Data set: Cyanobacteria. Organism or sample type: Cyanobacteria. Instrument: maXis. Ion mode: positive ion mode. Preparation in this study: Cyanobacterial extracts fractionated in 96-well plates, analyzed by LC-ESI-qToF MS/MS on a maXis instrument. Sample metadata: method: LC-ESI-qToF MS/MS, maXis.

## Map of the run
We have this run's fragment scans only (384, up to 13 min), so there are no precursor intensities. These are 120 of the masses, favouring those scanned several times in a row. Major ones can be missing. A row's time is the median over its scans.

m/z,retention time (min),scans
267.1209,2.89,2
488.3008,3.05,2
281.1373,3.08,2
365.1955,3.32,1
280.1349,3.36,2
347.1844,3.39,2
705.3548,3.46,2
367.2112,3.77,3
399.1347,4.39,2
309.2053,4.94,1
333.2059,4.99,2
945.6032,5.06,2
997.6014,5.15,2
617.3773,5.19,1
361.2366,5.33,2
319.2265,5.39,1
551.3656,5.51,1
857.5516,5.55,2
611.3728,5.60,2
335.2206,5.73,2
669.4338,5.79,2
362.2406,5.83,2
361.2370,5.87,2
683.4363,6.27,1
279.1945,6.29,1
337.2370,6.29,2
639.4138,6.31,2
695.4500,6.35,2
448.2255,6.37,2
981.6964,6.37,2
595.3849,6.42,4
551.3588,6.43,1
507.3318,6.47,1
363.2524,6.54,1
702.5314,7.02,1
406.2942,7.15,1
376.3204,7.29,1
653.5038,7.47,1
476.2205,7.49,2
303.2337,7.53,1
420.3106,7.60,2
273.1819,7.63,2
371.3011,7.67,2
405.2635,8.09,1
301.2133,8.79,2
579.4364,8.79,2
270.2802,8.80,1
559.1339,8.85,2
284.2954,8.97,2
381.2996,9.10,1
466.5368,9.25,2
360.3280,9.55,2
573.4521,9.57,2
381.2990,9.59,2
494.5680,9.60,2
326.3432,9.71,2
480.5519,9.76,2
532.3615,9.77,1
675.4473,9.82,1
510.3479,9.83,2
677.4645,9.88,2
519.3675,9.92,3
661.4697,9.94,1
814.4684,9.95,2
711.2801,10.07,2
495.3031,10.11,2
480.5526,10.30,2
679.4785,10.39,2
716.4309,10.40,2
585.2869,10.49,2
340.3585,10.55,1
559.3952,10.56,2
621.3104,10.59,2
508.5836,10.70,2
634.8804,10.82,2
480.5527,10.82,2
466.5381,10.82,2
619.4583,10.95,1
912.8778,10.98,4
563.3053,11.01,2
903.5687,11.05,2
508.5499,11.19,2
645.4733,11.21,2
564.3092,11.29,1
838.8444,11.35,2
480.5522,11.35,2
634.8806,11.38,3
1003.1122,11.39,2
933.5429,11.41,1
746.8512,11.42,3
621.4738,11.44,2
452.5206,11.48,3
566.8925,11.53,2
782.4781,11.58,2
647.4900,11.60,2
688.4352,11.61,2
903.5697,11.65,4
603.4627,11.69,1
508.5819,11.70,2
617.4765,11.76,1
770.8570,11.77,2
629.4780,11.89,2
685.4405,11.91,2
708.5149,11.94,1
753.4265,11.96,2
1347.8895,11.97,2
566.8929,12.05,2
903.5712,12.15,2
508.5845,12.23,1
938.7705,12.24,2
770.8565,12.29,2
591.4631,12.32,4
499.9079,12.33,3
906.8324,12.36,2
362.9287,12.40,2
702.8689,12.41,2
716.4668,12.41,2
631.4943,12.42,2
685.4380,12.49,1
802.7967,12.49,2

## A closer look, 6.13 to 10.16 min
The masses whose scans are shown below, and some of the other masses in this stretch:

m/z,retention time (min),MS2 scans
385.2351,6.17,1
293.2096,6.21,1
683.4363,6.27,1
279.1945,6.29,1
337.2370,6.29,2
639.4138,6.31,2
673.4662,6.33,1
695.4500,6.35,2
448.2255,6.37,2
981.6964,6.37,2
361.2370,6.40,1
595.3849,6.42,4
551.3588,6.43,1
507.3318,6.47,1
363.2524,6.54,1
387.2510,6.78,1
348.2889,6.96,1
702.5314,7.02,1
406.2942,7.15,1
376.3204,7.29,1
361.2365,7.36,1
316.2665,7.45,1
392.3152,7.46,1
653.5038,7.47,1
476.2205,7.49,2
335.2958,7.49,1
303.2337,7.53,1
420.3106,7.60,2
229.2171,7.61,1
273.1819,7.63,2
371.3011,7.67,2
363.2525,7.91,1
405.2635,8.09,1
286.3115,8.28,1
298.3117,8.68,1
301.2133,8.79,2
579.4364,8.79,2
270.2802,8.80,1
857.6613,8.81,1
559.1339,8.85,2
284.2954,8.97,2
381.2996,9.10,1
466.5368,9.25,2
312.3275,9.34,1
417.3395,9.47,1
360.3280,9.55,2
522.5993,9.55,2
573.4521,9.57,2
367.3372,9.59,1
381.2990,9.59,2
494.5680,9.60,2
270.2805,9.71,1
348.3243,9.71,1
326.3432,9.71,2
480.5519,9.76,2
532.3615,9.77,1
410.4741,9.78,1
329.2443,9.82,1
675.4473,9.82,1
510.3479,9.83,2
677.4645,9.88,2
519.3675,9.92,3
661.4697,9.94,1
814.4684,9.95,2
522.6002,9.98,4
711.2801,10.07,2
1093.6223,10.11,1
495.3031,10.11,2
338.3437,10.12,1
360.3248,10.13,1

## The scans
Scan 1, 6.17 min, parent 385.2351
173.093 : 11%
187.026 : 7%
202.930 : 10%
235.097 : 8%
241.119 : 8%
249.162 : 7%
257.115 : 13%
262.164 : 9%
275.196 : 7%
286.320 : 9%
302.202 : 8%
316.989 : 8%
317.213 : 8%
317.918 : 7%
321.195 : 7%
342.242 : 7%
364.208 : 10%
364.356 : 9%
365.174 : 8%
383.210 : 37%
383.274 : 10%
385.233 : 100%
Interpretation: Ion formula probably C24H33O4+. This scan alone may not settle the call.

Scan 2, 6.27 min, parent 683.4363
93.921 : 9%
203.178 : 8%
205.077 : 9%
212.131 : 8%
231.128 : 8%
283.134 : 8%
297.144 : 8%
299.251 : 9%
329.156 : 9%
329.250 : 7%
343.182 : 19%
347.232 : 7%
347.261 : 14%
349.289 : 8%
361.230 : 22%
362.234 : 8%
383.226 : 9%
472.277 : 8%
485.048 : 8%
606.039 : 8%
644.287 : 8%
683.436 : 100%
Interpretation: Ion formula probably C35H64NaO11+. This ion alone may not settle the call.

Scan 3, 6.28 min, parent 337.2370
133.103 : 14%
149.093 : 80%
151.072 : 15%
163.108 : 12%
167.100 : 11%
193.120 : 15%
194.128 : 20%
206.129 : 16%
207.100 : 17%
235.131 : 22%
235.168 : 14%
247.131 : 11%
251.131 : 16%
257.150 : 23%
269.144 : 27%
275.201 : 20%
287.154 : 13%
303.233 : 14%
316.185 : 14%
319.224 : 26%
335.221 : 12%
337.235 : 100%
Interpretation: Neutral losses: H2O to 319.224. Ion formula probably C20H33O4+.

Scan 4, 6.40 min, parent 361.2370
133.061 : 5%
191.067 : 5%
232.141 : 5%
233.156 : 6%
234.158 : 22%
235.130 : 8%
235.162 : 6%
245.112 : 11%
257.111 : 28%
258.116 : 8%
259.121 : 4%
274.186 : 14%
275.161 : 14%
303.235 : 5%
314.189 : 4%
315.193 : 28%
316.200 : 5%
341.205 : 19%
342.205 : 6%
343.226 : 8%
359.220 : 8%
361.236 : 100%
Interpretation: Neutral losses: H2O to 343.226, C2H6O to 315.193. Ion formula probably C22H33O4+. This ion alone may not settle the call.

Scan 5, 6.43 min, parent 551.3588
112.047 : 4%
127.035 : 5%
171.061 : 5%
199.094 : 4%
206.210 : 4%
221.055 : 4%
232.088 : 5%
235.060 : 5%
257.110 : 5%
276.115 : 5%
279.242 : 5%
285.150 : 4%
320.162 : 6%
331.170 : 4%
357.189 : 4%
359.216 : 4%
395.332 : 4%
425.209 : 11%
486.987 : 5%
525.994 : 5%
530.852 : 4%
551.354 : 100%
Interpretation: C29H52NaO8+; most likely C29H52O8 as [M+Na]+. No structure assigned. This ion alone may not settle the call.

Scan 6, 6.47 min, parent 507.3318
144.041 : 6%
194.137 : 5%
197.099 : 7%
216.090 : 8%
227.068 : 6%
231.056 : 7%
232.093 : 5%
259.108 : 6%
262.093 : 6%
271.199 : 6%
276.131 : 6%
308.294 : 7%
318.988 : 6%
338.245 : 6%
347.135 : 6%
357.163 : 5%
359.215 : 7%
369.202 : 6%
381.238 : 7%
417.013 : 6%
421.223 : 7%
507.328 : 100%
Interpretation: Ion formula probably C29H47O7+. This scan alone may not settle the call.

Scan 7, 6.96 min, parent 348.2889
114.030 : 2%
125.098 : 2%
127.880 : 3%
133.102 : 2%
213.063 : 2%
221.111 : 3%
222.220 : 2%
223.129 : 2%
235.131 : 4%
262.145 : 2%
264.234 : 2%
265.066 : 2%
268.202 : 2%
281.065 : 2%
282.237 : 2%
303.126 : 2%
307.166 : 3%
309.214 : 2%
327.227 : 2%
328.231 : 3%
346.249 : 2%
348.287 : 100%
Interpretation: Ion formula probably C22H38NO2+.

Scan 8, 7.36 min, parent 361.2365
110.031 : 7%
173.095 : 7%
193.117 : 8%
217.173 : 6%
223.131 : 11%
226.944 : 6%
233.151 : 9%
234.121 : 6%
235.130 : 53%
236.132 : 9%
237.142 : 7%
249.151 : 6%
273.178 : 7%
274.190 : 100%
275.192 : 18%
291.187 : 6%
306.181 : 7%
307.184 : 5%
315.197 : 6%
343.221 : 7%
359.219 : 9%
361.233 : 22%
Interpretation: C20H34NaO4+; most likely C20H34O4 as [M+Na]+. No structure assigned.

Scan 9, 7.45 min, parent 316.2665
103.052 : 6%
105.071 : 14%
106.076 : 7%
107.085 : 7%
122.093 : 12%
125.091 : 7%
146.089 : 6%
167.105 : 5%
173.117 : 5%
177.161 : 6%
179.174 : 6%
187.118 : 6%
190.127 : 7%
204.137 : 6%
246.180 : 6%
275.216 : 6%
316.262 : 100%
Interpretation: Ion formula probably C21H34NO+. This scan alone may not settle the call.

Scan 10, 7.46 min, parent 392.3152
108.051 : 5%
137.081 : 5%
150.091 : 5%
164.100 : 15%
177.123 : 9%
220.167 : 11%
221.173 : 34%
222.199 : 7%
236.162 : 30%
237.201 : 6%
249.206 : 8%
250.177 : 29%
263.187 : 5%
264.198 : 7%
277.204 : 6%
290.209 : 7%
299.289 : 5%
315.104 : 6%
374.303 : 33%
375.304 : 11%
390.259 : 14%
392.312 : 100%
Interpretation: Neutral losses: H2O to 374.303. Ion formula probably C24H42NO3+. This scan alone may not settle the call.

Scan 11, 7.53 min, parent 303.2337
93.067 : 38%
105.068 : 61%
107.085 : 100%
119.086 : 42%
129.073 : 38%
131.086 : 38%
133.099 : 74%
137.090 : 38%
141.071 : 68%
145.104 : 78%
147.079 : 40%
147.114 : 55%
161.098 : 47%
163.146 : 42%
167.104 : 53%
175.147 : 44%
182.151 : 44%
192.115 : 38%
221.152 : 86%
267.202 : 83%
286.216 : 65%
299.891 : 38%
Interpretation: Ion formula probably C20H31O2+.

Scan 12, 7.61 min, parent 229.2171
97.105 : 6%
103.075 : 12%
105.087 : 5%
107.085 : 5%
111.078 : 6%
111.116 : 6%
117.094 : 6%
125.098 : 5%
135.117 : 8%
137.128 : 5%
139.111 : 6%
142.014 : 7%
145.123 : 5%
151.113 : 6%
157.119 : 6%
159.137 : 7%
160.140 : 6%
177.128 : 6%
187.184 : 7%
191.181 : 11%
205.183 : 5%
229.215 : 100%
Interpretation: Ion formula probably C14H29O2+.

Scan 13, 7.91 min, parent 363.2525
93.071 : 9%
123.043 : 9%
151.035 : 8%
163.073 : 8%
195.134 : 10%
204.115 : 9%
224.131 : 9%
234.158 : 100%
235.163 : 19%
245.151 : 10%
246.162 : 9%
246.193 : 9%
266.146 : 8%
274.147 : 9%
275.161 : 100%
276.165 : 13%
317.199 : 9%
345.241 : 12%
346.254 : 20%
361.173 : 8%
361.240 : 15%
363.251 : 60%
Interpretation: Neutral losses: H2O to 345.241. C20H36NaO4+; most likely C20H36O4 as [M+Na]+. No structure assigned. This scan alone may not settle the call.

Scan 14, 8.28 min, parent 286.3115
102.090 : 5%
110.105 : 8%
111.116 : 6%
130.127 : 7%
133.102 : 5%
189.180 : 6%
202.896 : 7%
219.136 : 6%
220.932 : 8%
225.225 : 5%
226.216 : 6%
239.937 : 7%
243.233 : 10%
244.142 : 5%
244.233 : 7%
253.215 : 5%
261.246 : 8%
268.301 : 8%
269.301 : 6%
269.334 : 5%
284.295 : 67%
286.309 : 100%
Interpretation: Neutral losses: H2O to 268.301. Ion formula probably C18H40NO+. This scan alone may not settle the call.

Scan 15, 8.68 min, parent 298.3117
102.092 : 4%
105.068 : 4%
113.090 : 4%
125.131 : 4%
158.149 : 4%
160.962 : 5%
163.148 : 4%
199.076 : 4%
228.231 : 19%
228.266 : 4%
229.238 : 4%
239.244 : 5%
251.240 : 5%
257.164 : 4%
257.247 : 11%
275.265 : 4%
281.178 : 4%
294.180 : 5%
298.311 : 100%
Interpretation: Ion formula probably C19H40NO+.

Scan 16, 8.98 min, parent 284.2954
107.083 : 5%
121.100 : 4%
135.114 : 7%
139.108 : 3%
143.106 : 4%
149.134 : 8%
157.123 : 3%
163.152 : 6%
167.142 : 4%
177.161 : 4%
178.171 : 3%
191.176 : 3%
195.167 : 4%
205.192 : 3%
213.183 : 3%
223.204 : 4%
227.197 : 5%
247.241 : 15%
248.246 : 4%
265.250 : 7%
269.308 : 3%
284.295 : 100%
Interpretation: Ion formula probably C18H38NO+.

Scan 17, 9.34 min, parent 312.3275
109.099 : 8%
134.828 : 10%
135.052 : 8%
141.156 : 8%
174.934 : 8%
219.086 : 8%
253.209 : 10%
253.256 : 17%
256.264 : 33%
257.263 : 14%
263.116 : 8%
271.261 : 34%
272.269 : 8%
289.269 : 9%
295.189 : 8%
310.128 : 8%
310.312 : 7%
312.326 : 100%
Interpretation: Neutral losses: C4H8 to 256.264. Ion formula probably C20H42NO+. This scan alone may not settle the call.

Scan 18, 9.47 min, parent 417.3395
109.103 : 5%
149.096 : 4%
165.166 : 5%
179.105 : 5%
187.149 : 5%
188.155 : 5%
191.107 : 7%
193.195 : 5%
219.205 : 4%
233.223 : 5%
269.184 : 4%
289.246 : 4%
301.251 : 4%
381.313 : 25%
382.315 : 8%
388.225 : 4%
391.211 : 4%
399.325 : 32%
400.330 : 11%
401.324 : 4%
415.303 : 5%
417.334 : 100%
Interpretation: Neutral losses: H2O to 399.325. Ion formula probably C27H45O3+.
Possible structures for C27H44O3 [M+H]+ (probability):
- Secalciferol, C=C1CCC(O)CC1=CC=C1CCCC2(C)C1CCC2C(C)CCC(O)C(C)(C)O 0.09
- 5alpha,8alpha-epidioxycholest-6-en-3beta-ol, CC(C)CCCC(C)C1CCC2C1(C)CCC1C23C=CC2(CC(O)CCC12C)OO3 0.06
- other 0.85

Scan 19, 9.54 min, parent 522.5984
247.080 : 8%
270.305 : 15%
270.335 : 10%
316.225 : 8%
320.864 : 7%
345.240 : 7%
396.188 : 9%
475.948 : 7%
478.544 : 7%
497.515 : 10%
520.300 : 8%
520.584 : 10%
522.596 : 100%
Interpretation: Ion formula probably C36H76N+. This scan alone may not settle the call.

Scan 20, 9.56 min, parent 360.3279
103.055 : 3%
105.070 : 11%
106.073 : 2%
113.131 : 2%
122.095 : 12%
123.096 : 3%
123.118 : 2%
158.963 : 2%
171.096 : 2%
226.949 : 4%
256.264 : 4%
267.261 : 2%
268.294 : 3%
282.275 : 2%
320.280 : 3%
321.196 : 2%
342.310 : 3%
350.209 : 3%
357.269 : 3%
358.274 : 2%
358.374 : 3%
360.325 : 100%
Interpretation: C24H42NO+; most likely C24H41NO as [M+H]+. No structure assigned.

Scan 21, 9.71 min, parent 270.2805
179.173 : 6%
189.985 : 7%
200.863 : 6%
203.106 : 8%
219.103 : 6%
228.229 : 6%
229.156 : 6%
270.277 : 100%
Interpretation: Ion formula probably C17H36NO+. This scan alone may not settle the call.

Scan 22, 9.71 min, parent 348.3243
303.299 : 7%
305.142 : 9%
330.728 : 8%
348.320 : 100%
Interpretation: Neutral losses: CH3NO to 303.299. Ion formula C21H43NNaO+; adduct and structure open. This ion alone may not settle the call.

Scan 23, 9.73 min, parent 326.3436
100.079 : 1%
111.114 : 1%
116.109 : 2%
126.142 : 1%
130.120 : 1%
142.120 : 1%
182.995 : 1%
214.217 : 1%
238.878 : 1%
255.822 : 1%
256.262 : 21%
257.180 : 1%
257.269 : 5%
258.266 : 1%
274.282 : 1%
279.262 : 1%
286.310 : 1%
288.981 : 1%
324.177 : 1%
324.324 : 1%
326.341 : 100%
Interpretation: Tentatively amylamine-C16:0, CCCCCCCCCCCCCCCC(=O)NCCCCC or a related isomer (C21H43NO, [M+H]+). This scan alone may not settle the call.
Possible structures for C21H43NO [M+H]+ (probability):
- amylamine-C16:0, CCCCCCCCCCCCCCCC(=O)NCCCCC 0.10
- N-nonyldodecanamide, CCCCCCCCCCCC(=O)NCCCCCCCCC 0.08
- N-dodecylnonanamide, CCCCCCCCCCCCNC(=O)CCCCCCCC 0.06
- other 0.76

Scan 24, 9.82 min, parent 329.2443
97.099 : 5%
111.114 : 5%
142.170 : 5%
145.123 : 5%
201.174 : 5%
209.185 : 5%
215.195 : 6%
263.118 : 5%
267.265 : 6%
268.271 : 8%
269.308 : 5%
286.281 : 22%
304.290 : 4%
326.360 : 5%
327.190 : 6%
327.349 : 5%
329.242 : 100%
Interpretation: Ion formula probably C20H34NaO2+. This ion alone may not settle the call.

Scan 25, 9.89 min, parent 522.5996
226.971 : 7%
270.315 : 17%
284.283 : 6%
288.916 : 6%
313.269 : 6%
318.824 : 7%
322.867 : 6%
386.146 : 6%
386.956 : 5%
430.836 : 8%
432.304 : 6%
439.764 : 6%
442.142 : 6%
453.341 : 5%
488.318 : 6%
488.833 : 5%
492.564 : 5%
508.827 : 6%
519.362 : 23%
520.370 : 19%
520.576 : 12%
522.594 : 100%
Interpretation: Ion formula probably C36H76N+. This scan alone may not settle the call.

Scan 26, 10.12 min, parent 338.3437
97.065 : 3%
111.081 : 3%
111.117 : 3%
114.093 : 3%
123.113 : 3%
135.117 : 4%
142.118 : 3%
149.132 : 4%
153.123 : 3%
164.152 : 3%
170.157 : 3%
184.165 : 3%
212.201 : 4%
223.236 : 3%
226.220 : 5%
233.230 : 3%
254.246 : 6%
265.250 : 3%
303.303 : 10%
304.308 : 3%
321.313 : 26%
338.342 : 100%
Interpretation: Probably FA 22:1 amide, C22H43NO, as [M+H]+.

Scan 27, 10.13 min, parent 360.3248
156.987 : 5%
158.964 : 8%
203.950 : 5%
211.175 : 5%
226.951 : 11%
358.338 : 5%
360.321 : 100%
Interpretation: Appears at about the same time as scan 26, and the two masses fit one molecule, C22H43NO, as [M+H]+ there and [M+Na]+ here. The ion is then C22H43NNaO+.

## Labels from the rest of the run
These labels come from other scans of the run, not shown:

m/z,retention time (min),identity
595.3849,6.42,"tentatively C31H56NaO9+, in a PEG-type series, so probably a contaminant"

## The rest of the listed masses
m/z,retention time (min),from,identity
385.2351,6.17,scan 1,tentatively C24H33O4+
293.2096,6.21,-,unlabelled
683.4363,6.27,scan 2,"tentatively C35H64NaO11+, in a PEG-type series, so probably a contaminant"
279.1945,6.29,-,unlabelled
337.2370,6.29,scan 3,tentatively C20H33O4+
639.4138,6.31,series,"probably an ethoxylated polymer, in a series 44.026 Da apart in neutral mass"
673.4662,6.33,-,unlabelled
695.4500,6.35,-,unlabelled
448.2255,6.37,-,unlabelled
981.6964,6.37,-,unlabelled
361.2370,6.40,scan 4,tentatively C22H33O4+
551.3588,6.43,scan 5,"probably C29H52O8 [M+Na]+, in a PEG-type series, so probably a contaminant"
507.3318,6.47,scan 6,"tentatively C29H47O7+, in a PEG-type series, so probably a contaminant"
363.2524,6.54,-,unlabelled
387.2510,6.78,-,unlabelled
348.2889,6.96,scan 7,tentatively C22H38NO2+
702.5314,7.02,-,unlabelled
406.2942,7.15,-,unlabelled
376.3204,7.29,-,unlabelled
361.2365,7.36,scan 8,probably C20H34O4 [M+Na]+
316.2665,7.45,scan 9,tentatively C21H34NO+
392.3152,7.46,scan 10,tentatively C24H42NO3+
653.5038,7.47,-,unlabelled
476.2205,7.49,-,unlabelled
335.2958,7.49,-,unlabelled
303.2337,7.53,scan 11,tentatively C20H31O2+
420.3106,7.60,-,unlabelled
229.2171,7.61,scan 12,tentatively C14H29O2+
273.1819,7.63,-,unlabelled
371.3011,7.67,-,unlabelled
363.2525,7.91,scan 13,probably C20H36O4 [M+Na]+
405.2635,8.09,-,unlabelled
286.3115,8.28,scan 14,tentatively C18H40NO+
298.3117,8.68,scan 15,tentatively C19H40NO+
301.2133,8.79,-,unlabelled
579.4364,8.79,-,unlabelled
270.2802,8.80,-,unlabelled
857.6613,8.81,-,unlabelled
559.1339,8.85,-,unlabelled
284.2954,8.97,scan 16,tentatively C18H38NO+
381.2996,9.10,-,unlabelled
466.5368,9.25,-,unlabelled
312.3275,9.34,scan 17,tentatively C20H42NO+
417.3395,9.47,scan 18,tentatively C27H45O3+
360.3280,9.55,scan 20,probably C24H41NO [M+H]+
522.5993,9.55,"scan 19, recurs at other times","tentatively C36H76N+ (perhaps background, or a peak's tail)"
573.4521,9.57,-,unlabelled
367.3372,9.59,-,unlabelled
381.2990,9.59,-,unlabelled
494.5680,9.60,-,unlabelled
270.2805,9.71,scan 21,tentatively C17H36NO+
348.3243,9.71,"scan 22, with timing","probably [M+Na]+ of the molecule that gives 326.3432 (tentatively amylamine-C16:0 or an isomer), usually a lab contaminant"
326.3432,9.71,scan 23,"tentatively amylamine-C16:0 or an isomer, C21H43NO [M+H]+, usually a lab contaminant"
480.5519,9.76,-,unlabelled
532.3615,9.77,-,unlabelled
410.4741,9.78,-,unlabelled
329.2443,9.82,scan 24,tentatively C20H34NaO2+
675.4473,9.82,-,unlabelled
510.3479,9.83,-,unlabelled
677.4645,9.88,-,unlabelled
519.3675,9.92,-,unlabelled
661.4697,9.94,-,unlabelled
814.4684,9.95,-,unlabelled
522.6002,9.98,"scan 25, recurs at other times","tentatively C36H76N+ (perhaps background, or a peak's tail)"
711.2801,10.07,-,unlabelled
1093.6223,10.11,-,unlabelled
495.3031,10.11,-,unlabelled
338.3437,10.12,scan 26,"likely FA 22:1 amide, C22H43NO [M+H]+, usually a lab contaminant"
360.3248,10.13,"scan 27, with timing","probably [M+Na]+ of the molecule that gives 338.3437 (likely FA 22:1 amide), usually a lab contaminant"

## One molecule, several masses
- At 9.71 min, 2 masses probably come from one molecule, tentatively amylamine-C16:0 or an isomer (C21H43NO), usually a lab contaminant: 326.3432 [M+H]+ and 348.3243 [M+Na]+.
- At 10.12 min, 2 masses probably come from one molecule, likely FA 22:1 amide (C22H43NO), usually a lab contaminant: 338.3437 [M+H]+ and 360.3248 [M+Na]+.